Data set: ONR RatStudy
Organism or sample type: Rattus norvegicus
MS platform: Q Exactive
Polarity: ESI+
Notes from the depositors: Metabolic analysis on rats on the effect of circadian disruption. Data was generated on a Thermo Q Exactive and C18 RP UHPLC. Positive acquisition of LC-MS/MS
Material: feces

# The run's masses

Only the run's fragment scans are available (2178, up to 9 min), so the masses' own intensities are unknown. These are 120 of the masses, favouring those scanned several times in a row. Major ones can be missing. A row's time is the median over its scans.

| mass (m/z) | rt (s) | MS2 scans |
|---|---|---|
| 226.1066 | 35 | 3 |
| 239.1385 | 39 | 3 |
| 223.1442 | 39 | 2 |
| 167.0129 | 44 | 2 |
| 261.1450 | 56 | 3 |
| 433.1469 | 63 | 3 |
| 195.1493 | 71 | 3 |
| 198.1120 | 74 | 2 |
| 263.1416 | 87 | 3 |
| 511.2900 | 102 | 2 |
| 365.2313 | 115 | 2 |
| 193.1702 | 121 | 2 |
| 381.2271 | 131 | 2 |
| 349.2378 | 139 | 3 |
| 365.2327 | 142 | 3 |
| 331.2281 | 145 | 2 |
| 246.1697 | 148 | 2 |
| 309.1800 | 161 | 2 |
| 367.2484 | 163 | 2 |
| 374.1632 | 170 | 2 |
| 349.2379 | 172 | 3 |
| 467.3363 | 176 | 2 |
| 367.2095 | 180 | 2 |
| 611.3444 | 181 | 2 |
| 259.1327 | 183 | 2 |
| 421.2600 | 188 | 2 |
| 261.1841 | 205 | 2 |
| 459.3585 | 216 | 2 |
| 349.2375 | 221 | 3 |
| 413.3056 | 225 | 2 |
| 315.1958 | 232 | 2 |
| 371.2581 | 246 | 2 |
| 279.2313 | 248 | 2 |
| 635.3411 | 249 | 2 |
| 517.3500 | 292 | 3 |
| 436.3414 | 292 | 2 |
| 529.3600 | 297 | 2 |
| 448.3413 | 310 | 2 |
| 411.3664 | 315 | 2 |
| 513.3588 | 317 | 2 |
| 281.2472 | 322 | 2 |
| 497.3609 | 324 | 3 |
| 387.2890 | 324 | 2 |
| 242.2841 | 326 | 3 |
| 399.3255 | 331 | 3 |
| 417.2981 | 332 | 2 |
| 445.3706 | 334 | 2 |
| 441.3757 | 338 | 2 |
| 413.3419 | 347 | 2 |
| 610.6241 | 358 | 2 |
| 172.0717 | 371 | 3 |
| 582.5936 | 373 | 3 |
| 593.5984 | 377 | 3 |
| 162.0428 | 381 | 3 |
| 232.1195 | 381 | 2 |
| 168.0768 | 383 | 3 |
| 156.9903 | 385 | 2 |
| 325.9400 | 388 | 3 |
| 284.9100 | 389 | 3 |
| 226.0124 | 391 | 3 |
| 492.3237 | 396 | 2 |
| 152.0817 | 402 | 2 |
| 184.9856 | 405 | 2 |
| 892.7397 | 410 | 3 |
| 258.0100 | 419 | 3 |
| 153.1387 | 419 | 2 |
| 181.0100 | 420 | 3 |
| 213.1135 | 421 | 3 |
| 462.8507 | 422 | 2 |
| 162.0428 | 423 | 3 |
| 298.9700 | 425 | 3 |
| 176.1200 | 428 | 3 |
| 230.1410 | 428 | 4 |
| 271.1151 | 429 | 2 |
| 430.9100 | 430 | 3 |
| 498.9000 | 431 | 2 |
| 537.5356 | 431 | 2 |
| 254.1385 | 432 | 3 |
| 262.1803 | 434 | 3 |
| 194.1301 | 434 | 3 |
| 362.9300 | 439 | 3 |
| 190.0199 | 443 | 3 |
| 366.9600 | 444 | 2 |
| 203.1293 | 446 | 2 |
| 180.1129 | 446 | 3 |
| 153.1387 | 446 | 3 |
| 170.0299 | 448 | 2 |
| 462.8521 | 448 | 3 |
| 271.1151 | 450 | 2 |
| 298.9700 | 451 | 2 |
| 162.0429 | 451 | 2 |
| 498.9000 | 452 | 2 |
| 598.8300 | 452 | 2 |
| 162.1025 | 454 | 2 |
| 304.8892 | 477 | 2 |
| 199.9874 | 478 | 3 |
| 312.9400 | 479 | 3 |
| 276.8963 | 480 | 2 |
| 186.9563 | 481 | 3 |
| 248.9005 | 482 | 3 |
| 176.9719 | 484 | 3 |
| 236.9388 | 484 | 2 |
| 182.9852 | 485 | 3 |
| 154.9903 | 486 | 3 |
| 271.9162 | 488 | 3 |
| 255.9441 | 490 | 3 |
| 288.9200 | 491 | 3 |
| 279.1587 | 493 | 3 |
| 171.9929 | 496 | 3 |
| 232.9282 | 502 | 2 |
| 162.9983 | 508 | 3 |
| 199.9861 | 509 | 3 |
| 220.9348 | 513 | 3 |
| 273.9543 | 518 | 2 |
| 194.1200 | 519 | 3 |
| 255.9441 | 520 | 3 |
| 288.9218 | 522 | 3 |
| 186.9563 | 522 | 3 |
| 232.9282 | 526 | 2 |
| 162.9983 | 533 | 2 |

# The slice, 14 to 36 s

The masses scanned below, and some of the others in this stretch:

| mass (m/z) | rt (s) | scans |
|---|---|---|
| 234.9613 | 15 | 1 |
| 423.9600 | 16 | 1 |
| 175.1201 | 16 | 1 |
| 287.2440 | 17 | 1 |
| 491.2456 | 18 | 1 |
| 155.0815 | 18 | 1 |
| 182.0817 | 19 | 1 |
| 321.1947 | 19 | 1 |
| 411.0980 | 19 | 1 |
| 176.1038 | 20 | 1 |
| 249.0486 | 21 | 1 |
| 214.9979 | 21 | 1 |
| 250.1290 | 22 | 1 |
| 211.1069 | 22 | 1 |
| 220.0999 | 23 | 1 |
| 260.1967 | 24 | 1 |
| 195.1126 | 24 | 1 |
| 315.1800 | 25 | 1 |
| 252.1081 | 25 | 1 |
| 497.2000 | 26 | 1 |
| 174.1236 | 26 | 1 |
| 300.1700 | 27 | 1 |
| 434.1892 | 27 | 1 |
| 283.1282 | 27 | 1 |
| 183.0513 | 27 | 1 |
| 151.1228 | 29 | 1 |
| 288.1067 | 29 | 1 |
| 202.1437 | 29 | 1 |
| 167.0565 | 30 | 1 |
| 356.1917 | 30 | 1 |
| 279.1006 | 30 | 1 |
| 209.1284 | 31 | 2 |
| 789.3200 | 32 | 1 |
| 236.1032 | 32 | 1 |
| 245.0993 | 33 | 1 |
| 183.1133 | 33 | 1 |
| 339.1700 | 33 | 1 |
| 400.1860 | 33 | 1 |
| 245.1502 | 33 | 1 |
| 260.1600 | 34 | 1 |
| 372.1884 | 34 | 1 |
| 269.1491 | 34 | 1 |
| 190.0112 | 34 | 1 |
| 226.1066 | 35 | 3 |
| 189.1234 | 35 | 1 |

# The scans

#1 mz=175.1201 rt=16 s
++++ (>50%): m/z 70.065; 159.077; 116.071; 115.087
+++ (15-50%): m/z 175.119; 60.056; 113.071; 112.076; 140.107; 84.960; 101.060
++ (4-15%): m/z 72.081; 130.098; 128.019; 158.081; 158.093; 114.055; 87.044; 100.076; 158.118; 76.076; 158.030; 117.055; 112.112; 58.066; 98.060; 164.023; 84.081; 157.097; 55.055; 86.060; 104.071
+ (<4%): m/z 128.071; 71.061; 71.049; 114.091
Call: The ion is C6H15N4O2+. Confidence 1.00. Class: Carboxylic acids and derivatives. May be an in-source fragment.
Peaks:
55.055 C4H7+
58.066 C3H8N+
70.065 C4H8N+
72.081 C4H10N+
76.076 C3H10NO+ (loss of C3H5N3O)
84.081 C5H10N+ (loss of CH5N3O2)
86.060 C4H8NO+ (loss of C2H7N3O)
87.044 C4H7O2+ (loss of C2H8N4)
98.060 C5H8NO+ (loss of CH7N3O)
100.076 C5H10NO+ (loss of CH5N3O)
104.071 C4H10NO2+ (loss of C2H5N3)
113.071 C5H9N2O+ (loss of CH6N2O)
114.055 C5H8NO2+ (loss of CH7N3)
115.087 C5H11N2O+ (loss of CH4N2O)
116.071 C5H10NO2+ (loss of CH5N3)
130.098 C5H12N3O+ (loss of CH3NO)
158.093 C6H12N3O2+ (loss of NH3)
175.119 C6H15N4O2+ precursor

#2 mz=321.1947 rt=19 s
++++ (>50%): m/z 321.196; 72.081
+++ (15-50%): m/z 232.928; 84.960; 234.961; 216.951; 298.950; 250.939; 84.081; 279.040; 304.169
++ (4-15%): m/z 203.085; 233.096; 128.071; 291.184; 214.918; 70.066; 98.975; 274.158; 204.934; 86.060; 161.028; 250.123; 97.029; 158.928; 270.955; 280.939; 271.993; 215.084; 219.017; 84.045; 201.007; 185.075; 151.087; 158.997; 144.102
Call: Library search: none. No formula scored well. Losses from the precursor: NH3 to 304.169, CH2O to 291.184. Low-mass fragments fit 86.060 C4H8NO+, 84.081 C5H10N+, 84.045 C4H6NO+, 72.081 C4H10N+, 70.066 C4H8N+.

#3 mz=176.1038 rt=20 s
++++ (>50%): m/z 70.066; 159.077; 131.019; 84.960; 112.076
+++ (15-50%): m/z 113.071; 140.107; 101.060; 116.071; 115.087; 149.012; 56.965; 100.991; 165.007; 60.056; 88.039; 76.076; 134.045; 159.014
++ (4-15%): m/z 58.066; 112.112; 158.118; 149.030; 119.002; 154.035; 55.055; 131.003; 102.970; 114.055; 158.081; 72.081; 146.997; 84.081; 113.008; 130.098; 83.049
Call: [M+H]+ of C6H13N3O3; a weak lead is Citrulline, NC(=O)NCCCC(N)C(=O)O or something close to it.

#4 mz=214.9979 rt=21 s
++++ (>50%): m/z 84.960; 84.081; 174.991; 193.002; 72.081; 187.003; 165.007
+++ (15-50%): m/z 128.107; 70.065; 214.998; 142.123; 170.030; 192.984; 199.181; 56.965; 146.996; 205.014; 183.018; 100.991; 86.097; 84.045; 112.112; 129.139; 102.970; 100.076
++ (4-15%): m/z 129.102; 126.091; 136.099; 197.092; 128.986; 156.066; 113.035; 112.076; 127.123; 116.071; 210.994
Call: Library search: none. No formula scored well. Losses from the precursor: CO to 187.003.

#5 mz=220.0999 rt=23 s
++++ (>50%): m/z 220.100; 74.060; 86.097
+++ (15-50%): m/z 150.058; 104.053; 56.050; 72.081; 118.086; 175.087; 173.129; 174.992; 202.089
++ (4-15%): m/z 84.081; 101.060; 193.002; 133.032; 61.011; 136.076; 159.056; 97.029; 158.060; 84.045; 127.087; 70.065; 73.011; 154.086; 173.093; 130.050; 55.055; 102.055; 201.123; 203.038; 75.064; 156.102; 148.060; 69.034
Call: Likely formula C9H17NO3S ([M+H]+, ion C9H18NO3S+). Confidence 0.75. Class: Carboxylic acids and derivatives.
Peaks:
55.055 C4H7+
56.050 C3H6N+
61.011 C2H5S+
69.034 C4H5O+
70.065 C4H8N+
72.081 C4H10N+
73.011 C3H5S+
74.060 C3H8NO+
84.045 C4H6NO+
84.081 C5H10N+
86.097 C5H12N+
97.029 C5H5O2+
101.060 C5H9O2+
102.055 C4H8NO2+
104.053 C4H10NS+
118.086 C5H12NO2+
130.050 C5H8NO3+ (loss of C4H10S)
133.032 C5H9O2S+ (loss of C4H9NO)
136.076 C8H10NO+
150.058 C5H12NO2S+ (loss of C4H6O)
154.086 C8H12NO2+
156.102 C8H14NO2+ (loss of CH4OS)
202.089 C9H16NO2S+ (loss of H2O)
220.100 C9H18NO3S+ precursor

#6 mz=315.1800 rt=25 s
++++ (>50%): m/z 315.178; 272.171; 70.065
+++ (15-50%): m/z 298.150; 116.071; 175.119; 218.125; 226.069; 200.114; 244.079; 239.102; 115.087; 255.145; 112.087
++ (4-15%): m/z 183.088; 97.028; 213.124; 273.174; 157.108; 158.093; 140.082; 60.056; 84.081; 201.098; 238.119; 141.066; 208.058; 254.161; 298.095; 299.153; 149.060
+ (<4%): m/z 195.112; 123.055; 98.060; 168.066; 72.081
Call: Likely formula C12H22N6O4 ([M+H]+, ion C12H23N6O4+). Confidence 0.99. Class: Polypeptides.
Peaks:
70.065 C4H8N+
84.081 C5H10N+
97.028 C5H5O2+
98.060 C5H8NO+
112.087 C5H10N3+
115.087 C5H11N2O+
116.071 C5H10NO2+
123.055 C6H7N2O+
140.082 C6H10N3O+
141.066 C6H9N2O2+
157.108 C6H13N4O+
158.093 C6H12N3O2+
168.066 C8H10NO3+
175.119 C6H15N4O2+
183.088 C7H11N4O2+
195.112 C10H15N2O2+
200.114 C7H14N5O2+
201.098 C7H13N4O3+
213.124 C10H17N2O3+
218.125 C7H16N5O3+ (loss of C5H7NO)
226.069 C8H10N4O4+•
238.119 C11H16N3O3+ (loss of CH7N3O)
254.161 C11H20N5O2+ (loss of CH3NO2)
255.145 C11H19N4O3+ (loss of CH4N2O)
272.171 C11H22N5O3+ (loss of HNCO)
298.150 C12H20N5O4+ (loss of NH3)
315.178 C12H23N6O4+ precursor

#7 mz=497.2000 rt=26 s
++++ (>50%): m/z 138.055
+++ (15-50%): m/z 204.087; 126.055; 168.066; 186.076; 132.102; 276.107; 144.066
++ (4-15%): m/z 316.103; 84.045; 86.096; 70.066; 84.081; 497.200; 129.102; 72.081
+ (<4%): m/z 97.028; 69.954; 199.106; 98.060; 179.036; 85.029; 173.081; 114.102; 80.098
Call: [M+H]+ of (NAG)(NAM)-None (C19H32N2O13); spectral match. CC(=O)NC1C(OC2C(CO)OC(O)C(NC(C)=O)C2OC(C)C(=O)O)OC(CO)C(O)C1O. Class: Organic oxygen compounds > Organooxygen compounds.
Peaks:
84.045 C4H6NO+
98.060 C5H8NO+
126.055 C6H8NO2+
138.055 C7H8NO2+
144.066 C6H10NO3+
168.066 C8H10NO3+
186.076 C8H12NO4+
204.087 C8H14NO5+ HexNAc oxonium
276.107 C11H18NO7+
497.200 C19H33N2O13+ precursor

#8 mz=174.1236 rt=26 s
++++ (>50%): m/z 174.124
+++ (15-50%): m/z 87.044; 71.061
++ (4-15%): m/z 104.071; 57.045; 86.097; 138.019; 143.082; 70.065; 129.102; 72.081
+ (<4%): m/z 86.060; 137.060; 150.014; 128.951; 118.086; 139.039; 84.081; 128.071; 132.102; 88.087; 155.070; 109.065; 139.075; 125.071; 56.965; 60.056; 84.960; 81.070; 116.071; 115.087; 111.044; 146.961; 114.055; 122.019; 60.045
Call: Likely formula C7H15N3O2 ([M+H]+, ion C7H16N3O2+). Confidence 0.90. Class: Carboxylic acids and derivatives.
Structure candidates for C7H15N3O2 [M+H]+, most likely first:
CN=C(NC)NCCCC(=O)O (in silico) (22%)
not listed (78%)
Peaks:
57.045 C2H5N2+
60.045 C2H6NO+
70.065 C4H8N+
71.061 C3H7N2+
72.081 C4H10N+
81.070 C6H9+ (loss of CH7N3O2)
84.081 C5H10N+ (loss of C2H6N2O2)
86.060 C4H8NO+ (loss of C3H8N2O)
86.097 C5H12N+ (loss of C2H4N2O2)
87.044 C4H7O2+ (loss of C3H9N3)
88.087 C3H10N3+ (loss of C4H6O2)
104.071 C4H10NO2+ (loss of C3H6N2)
114.055 C5H8NO2+ (loss of C2H8N2)
115.087 C5H11N2O+ (loss of C2H5NO)
116.071 C5H10NO2+ (loss of C2H6N2)
118.086 C5H12NO2+ (loss of C2H4N2)
125.071 C6H9N2O+
128.071 C6H10NO2+ (loss of CH6N2)
129.102 C6H13N2O+ (loss of CH3NO)
132.102 C6H14NO2+ (loss of CH2N2)
143.082 C6H11N2O2+ (loss of CH5N)
174.124 C7H16N3O2+ precursor

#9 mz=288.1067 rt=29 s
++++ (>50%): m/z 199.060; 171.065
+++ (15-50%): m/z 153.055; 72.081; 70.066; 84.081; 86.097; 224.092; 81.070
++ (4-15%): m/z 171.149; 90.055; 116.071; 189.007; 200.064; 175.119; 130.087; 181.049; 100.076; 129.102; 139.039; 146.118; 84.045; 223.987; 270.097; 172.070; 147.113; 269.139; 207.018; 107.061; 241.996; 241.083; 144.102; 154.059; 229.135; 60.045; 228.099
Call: Likely formula C12H17NO7 ([M+H]+, ion C12H18NO7+). Confidence 0.94. Class: Carboxylic acids and derivatives.
Peaks:
60.045 C2H6NO+
70.066 C4H8N+
72.081 C4H10N+
81.070 C6H9+
84.045 C4H6NO+
84.081 C5H10N+
86.097 C5H12N+
90.055 C3H8NO2+
100.076 C5H10NO+
116.071 C5H10NO2+
130.087 C6H12NO2+
139.039 C7H7O3+
144.102 C7H14NO2+
153.055 C8H9O3+
171.065 C8H11O4+
181.049 C9H9O4+
199.060 C9H11O5+ (loss of C3H7NO2)
224.092 C11H14NO4+ (loss of CH2O2 + H2O)
270.097 C12H16NO6+ (loss of H2O)

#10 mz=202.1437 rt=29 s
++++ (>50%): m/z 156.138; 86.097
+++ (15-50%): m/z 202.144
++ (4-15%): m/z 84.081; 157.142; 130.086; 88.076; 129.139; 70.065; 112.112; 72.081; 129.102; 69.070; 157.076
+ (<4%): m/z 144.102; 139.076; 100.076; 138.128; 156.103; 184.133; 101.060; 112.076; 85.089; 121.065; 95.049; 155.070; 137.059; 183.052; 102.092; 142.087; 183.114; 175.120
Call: Likely formula C10H19NO3 ([M+H]+, ion C10H20NO3+). Confidence 0.94. Class: Carboxylic acids and derivatives.
Structure candidates for C10H19NO3 [M+H]+, most likely first:
CC(=O)C(C)NC(CC(C)C)C(=O)O (in silico) (8%)
CCC(C)C(NC(C)C(C)=O)C(=O)O (in silico) (7%)
not listed (85%)
Peaks:
69.070 C5H9+
70.065 C4H8N+
72.081 C4H10N+
84.081 C5H10N+
86.097 C5H12N+
88.076 C4H10NO+
112.112 C7H14N+ (loss of C3H6O3)
130.086 C6H12NO2+ (loss of C4H8O)
156.138 C9H18NO+ (loss of CH2O2)
202.144 C10H20NO3+ precursor

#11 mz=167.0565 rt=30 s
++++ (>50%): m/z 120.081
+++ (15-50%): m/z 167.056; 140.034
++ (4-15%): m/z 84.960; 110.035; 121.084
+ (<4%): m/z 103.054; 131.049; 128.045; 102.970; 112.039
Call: Tentative composition C6H7N4O2+. This spectrum alone may not be enough to confirm it. Much of the strong signal is not assigned to this ion.

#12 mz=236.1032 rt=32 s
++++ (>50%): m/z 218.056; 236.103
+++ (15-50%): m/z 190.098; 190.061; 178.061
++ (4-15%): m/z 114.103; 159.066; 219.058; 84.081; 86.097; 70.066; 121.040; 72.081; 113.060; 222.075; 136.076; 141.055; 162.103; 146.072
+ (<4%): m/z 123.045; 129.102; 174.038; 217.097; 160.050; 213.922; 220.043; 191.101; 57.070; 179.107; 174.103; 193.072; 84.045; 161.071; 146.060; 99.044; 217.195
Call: The ion is C11H14N3O3+. This scan alone may not settle the call.

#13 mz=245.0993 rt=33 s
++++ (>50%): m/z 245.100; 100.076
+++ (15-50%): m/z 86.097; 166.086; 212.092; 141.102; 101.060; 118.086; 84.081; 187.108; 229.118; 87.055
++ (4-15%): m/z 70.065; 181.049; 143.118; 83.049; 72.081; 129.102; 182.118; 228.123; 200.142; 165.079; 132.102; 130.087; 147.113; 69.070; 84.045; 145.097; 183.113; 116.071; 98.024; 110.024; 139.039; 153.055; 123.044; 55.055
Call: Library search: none. No formula scored well. Low-mass fragments fit 116.071 C5H10NO2+, 110.024 C5H4NO2+, 98.024 C4H4NO2+, 87.055 C3H7N2O+, 86.097 C5H12N+, 84.081 C5H10N+, 84.045 C4H6NO+, 72.081 C4H10N+, 70.065 C4H8N+, 69.070 C5H9+, 55.055 C4H7+.

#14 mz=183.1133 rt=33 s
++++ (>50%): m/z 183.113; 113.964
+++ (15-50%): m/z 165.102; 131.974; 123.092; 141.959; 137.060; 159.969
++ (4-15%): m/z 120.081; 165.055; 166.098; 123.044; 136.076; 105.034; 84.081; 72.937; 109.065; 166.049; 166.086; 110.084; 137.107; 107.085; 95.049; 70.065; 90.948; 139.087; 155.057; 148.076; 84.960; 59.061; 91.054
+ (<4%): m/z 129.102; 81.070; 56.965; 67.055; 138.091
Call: Tentative composition C9H15N2O2+. This spectrum alone may not be enough to confirm it.

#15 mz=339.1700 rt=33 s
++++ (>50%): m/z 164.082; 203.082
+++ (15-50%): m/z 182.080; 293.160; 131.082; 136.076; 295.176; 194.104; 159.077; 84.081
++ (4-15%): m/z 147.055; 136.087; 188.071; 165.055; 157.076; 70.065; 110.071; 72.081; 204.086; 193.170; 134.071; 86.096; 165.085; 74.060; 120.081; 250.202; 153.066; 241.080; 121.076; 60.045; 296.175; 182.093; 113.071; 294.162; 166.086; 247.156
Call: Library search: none. No formula scored well. Low-mass fragments fit 157.076 C10H9N2+, 120.081 C8H10N+, 86.096 C5H12N+, 84.081 C5H10N+, 74.060 C3H8NO+, 72.081 C4H10N+, 70.065 C4H8N+, 60.045 C2H6NO+.

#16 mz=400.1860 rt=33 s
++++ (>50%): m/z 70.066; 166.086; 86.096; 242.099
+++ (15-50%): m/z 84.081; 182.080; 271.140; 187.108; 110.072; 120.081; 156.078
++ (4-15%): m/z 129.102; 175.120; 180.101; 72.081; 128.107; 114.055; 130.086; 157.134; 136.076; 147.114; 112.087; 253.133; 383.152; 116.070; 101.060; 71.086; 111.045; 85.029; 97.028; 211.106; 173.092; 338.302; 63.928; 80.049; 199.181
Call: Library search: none. Formula candidates: C21H26N3O5+ 0.60. If right, neutral C21H25N3O5, [M+H]+. Assuming C21H26N3O5+: fragment formulas: 253.133 C16H17N2O+, 187.108 C8H15N2O3+, 182.080 C9H12NO3+, 180.101 C10H14NO2+, 173.092 C7H13N2O3+, 166.086 C9H12NO2+, 157.134 C8H17N2O+, 147.114 C6H15N2O2+, 136.076 C8H10NO+, 130.086 C6H12NO2+, 129.102 C6H13N2O+, 128.107 C7H14NO+, 120.081 C8H10N+, 116.070 C5H10NO2+, 114.055 C5H8NO2+, 112.087 C5H10N3+, 111.045 C6H7O2+, 110.072 C5H8N3+, 101.060 C5H9O2+, 97.028 C5H5O2+, 86.096 C5H12N+, 85.029 C4H5O2+, 84.081 C5H10N+, 80.049 C5H6N+, 72.081 C4H10N+, 71.086 C5H11+, 70.066 C4H8N+.

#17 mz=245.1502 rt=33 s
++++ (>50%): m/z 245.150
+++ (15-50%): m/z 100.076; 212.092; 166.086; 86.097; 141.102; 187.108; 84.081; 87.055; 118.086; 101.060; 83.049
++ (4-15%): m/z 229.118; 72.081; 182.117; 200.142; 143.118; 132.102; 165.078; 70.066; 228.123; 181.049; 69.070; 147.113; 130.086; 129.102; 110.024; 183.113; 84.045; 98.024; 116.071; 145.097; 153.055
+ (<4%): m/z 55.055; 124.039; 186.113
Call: The ion is C11H21N2O4+. Confidence 0.99. Class: Carboxylic acids and derivatives.
Peaks:
55.055 C4H7+
69.070 C5H9+
70.066 C4H8N+
72.081 C4H10N+
83.049 C5H7O+
84.045 C4H6NO+
84.081 C5H10N+
86.097 C5H12N+
87.055 C3H7N2O+
98.024 C4H4NO2+
100.076 C5H10NO+
101.060 C5H9O2+
110.024 C5H4NO2+
116.071 C5H10NO2+
118.086 C5H12NO2+
124.039 C6H6NO2+
129.102 C6H13N2O+
130.086 C6H12NO2+
132.102 C6H14NO2+
141.102 C7H13N2O+
143.118 C7H15N2O+
145.097 C6H13N2O2+
147.113 C6H15N2O2+ (loss of C5H6O2)
153.055 C8H9O3+
165.078 C9H11NO2+•
166.086 C9H12NO2+
182.117 C10H16NO2+ (loss of CH5NO2)
183.113 C9H15N2O2+ (loss of C2H6O2)
186.113 C9H16NO3+ (loss of C2H5NO)
187.108 C8H15N2O3+ (loss of C3H6O)
228.123 C11H18NO4+ (loss of NH3)
229.118 C10H17N2O4+ (loss of CH4)
245.150 C11H21N2O4+ precursor

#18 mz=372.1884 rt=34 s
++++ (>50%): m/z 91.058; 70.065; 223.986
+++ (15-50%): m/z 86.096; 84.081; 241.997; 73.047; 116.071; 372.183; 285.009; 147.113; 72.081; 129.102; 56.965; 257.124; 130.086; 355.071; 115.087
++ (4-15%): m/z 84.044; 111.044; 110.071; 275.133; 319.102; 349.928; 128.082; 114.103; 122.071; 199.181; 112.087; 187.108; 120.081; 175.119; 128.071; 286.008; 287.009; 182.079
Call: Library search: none. No formula scored well. Low-mass fragments fit 147.113 C6H15N2O2+, 120.081 C8H10N+, 116.071 C5H10NO2+, 115.087 C5H11N2O+, 86.096 C5H12N+, 84.081 C5H10N+, 84.044 C4H6NO+, 72.081 C4H10N+, 70.065 C4H8N+.

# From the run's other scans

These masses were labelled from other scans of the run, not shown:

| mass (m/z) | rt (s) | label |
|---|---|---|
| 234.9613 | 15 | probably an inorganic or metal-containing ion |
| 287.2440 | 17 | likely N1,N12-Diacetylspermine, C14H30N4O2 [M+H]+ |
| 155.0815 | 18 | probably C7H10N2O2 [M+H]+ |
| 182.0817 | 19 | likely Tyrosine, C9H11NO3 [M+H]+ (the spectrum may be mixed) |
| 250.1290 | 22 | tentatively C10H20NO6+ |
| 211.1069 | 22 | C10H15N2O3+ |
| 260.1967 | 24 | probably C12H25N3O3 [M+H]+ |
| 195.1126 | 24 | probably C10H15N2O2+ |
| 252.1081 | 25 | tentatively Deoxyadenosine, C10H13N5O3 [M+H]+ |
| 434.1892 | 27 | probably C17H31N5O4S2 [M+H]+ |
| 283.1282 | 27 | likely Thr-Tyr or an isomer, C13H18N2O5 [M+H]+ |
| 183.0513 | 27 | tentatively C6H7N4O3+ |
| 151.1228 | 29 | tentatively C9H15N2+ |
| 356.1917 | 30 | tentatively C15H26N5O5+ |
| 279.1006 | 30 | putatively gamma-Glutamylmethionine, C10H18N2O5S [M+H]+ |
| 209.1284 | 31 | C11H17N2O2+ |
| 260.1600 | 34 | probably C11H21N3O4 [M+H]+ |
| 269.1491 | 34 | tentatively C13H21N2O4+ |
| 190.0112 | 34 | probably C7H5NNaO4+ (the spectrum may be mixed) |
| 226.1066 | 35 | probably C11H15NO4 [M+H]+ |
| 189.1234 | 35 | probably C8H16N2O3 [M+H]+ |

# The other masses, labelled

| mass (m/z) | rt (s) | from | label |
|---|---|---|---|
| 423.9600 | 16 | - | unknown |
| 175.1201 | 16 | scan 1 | C6H15N4O2+ |
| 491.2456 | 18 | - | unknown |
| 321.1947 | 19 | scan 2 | unknown |
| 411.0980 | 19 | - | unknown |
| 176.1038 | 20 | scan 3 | tentatively Citrulline or an isomer, C6H13N3O3 [M+H]+ |
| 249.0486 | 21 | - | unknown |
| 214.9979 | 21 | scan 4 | unknown |
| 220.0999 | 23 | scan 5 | probably C9H17NO3S [M+H]+ |
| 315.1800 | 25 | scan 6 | probably C12H22N6O4 [M+H]+ |
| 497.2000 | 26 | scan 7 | putatively (NAG)(NAM)-None, C19H32N2O13 [M+H]+ |
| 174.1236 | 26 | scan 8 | probably C7H15N3O2 [M+H]+ |
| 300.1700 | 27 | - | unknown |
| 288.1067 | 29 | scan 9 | probably C12H17NO7 [M+H]+ |
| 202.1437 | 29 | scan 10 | probably C10H19NO3 [M+H]+ |
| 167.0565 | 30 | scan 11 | tentatively C6H7N4O2+ (the spectrum may be mixed) |
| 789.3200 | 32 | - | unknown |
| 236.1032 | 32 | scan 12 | probably C11H14N3O3+ |
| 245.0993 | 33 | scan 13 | unknown |
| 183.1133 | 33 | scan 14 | tentatively C9H15N2O2+ |
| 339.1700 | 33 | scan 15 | unknown |
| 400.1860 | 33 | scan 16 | unknown |
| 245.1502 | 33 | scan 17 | C11H21N2O4+ |
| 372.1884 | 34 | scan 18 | unknown |